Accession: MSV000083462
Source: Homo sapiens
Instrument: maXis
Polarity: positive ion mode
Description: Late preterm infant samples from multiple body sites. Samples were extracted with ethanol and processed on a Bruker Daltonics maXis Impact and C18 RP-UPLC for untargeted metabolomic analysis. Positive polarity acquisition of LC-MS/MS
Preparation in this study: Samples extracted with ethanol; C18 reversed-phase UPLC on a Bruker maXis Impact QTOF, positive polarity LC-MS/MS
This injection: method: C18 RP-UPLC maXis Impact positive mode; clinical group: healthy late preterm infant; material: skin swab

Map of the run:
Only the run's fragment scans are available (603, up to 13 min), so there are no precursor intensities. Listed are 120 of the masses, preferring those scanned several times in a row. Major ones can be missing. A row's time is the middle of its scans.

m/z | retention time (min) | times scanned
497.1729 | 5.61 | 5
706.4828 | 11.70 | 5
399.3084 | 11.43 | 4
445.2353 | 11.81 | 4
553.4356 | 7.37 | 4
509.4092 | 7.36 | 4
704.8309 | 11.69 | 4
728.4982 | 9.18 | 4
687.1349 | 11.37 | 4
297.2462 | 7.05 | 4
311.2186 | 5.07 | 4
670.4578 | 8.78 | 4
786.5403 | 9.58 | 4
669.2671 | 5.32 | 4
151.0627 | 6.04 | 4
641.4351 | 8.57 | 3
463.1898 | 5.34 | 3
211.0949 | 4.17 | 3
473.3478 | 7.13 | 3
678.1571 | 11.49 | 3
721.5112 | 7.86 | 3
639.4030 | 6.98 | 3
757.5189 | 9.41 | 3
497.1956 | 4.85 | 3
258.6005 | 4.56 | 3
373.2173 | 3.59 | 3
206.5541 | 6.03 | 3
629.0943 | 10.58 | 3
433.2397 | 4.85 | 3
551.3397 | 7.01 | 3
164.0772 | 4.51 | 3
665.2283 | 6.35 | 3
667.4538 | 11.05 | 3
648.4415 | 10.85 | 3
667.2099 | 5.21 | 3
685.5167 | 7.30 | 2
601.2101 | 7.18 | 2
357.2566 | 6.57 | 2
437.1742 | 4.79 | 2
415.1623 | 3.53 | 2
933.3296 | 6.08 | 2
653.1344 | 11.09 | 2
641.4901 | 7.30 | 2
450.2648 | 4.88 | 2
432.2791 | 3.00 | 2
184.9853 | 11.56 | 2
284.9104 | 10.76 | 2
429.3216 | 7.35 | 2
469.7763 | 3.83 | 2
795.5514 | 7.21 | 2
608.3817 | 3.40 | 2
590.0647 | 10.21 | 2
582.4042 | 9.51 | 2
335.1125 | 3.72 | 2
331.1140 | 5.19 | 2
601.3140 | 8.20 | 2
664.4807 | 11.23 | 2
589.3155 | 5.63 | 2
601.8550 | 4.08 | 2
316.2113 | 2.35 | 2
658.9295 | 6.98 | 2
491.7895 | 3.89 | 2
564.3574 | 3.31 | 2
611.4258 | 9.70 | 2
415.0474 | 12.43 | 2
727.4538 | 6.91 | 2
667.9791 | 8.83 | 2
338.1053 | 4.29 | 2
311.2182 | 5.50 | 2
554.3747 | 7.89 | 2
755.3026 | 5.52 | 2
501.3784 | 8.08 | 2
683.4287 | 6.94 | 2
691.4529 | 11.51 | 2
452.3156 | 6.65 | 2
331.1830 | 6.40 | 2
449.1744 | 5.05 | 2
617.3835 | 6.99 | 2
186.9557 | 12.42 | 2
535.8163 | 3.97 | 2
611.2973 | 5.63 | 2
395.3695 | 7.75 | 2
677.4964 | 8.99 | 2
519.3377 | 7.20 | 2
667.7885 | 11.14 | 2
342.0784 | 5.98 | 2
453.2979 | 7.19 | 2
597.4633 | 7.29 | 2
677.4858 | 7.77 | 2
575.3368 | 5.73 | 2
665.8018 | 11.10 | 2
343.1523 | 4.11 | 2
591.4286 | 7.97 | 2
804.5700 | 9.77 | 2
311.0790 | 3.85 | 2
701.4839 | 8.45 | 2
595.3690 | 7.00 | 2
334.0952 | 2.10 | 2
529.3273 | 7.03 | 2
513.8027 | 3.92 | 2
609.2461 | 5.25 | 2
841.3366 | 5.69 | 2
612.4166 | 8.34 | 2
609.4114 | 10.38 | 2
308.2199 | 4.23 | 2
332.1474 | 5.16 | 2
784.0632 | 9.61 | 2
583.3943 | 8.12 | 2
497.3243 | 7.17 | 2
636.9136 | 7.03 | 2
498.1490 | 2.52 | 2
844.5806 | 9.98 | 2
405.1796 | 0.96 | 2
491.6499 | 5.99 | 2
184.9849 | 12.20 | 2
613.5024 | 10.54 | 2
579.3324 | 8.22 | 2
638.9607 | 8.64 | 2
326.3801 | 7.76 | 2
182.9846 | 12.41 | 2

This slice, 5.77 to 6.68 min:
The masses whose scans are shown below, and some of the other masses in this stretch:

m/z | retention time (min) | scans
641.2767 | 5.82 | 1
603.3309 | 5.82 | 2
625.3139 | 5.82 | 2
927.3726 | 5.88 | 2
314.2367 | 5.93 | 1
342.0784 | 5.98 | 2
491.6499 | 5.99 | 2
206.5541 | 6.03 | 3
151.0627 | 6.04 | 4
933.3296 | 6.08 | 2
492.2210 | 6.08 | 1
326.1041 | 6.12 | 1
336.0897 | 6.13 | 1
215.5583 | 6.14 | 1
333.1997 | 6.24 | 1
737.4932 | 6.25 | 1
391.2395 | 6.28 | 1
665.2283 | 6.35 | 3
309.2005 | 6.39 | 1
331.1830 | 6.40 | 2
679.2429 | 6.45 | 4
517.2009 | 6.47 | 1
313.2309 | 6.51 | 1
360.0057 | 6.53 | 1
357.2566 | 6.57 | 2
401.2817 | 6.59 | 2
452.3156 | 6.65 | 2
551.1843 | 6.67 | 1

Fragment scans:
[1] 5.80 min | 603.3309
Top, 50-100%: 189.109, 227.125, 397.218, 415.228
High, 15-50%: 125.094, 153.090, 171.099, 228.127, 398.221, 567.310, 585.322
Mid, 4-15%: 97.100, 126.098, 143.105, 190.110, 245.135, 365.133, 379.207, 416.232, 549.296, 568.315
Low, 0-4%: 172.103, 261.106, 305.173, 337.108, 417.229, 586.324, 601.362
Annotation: Neutral losses: H2O to 585.322, 2 H2O to 567.310. Best ion formula, uncertain: C30H51O12+. Another ion of the same compound would help confirm this. Some main peaks are unassigned, so the spectrum may be mixed.

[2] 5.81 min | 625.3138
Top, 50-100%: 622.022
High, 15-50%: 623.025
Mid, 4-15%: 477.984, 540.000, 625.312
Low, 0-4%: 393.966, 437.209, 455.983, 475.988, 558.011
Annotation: Best ion formula, uncertain: C30H50NaO12+. This scan alone may not settle the call. Some main peaks are unassigned, so the spectrum may be mixed.

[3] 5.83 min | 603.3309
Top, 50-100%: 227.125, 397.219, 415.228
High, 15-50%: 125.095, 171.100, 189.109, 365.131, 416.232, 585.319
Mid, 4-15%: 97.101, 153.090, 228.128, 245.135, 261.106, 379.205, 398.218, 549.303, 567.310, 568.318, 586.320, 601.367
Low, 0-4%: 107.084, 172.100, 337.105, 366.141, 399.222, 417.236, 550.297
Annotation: Neutral losses: H2O to 585.319, 2 H2O to 567.310. Best ion formula, uncertain: C30H51O12+. Another ion of the same compound would help confirm this. Some main peaks are unassigned, so the spectrum may be mixed.

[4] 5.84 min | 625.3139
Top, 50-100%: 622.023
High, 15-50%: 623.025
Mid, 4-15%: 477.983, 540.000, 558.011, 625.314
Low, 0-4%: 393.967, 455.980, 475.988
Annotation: Best ion formula, uncertain: C30H50NaO12+. This scan alone may not settle the call. Some main peaks are unassigned, so the spectrum may be mixed.

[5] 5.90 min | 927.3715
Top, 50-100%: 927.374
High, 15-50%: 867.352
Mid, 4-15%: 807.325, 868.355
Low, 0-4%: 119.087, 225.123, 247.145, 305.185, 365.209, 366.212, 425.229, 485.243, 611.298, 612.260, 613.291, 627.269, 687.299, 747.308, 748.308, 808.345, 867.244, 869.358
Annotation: Neutral losses: C2H4O2 to 867.352, C6H12O6 to 747.308.

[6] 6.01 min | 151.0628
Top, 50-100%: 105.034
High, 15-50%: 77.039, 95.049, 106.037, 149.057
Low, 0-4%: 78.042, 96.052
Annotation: Ion C6H7N4O+, likely [M+H]+ of C6H6N4O; structure open. This scan alone may not settle the call. Confidence 0.81.

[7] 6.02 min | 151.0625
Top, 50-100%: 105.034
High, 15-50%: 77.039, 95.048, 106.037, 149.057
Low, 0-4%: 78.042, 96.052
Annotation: Composition C6H7N4O+; not identified further. This scan alone may not settle the call. Some main peaks are unassigned, so the spectrum may be mixed.

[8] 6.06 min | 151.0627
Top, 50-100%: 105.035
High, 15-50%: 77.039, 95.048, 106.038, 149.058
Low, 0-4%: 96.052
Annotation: Composition C6H7N4O+; not identified further. This scan alone may not settle the call. Some main peaks are unassigned, so the spectrum may be mixed.

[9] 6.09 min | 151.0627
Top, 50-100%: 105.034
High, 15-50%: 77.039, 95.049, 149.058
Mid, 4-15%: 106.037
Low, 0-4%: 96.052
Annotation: Ion C6H7N4O+, likely [M+H]+ of C6H6N4O; structure open. This scan alone may not settle the call. Confidence 0.79.

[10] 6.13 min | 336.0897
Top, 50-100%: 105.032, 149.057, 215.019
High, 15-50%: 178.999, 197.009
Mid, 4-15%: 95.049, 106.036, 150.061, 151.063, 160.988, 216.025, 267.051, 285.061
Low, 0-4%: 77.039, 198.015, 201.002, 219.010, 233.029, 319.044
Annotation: Probably not a sample metabolite as such: calcium adduct ion, CaC11H22NO8+. Confidence 0.53.

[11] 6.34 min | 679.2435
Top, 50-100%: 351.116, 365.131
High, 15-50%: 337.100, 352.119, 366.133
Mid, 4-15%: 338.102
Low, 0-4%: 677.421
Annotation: Best ion formula, uncertain: C38H40NaO10+. Another ion of the same compound would help confirm this. Confidence 0.73.

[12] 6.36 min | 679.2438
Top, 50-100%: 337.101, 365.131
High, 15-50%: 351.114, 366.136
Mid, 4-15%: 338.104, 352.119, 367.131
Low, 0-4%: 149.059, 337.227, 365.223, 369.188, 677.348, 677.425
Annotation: Best ion formula, uncertain: C38H40NaO10+. Another ion of the same compound would help confirm this. Confidence 0.73.

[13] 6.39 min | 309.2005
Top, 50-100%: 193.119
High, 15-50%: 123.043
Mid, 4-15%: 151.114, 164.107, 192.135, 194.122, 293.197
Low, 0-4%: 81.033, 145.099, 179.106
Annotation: Tentative formulas, best first: C13H29N2O6+, score 0.14.

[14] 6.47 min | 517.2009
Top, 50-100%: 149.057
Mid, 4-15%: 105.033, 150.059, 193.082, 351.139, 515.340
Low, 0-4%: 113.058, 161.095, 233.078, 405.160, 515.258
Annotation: Best ion formula, uncertain: C27H33O10+. Another ion of the same compound would help confirm this. Some main peaks are unassigned, so the spectrum may be mixed.

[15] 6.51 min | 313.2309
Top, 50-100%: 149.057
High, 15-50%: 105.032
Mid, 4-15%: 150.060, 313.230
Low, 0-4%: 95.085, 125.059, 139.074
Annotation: Best ion formula, uncertain: C18H31O4+. What was isolated is the M+2 isotope of that ion.

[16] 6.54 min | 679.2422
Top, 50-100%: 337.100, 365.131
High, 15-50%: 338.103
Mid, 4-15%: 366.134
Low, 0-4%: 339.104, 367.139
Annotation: Tentative formulas, best first: C29H43O18+, score 0.29; C36H39O13+, score 0.15.

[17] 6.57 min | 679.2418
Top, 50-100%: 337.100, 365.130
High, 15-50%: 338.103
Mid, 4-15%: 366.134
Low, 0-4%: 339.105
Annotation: Tentative formulas, best first: C36H39O13+, score 0.15.

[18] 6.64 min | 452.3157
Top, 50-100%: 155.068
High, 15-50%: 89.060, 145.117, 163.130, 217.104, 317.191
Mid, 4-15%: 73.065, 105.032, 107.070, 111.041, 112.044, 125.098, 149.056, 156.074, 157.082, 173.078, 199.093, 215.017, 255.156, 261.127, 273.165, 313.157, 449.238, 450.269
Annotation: Low-mass fragments fit 107.070 C4H11O3+, 89.060 C4H9O2+. Often a marker: 89.060 (polyethylene glycol unit); isomers are possible.

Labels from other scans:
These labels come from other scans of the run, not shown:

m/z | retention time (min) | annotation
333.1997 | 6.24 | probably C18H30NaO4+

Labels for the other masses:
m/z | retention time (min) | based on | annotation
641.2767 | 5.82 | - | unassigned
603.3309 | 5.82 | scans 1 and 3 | tentatively C30H51O12+ (the spectrum may be mixed)
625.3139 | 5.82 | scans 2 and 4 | tentatively C30H50NaO12+ (the spectrum may be mixed)
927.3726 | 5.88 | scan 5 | unassigned
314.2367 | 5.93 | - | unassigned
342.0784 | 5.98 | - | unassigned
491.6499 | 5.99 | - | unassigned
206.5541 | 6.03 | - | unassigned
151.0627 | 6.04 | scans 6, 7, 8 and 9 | probably C6H6N4O [M+H]+
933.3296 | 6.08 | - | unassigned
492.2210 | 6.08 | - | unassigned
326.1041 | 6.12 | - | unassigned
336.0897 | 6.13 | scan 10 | probably a calcium adduct ion
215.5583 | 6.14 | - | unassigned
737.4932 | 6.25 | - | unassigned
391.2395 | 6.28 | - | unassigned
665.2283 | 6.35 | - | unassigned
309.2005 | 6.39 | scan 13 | unassigned
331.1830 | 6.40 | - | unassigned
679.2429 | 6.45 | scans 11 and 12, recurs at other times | tentatively C38H40NaO10+ (perhaps background, or a peak's tail)
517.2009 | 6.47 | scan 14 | tentatively C27H33O10+ (the spectrum may be mixed)
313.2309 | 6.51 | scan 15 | perhaps an isotope peak of C18H31O4+
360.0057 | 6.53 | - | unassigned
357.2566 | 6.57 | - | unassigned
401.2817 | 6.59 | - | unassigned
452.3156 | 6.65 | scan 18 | unassigned
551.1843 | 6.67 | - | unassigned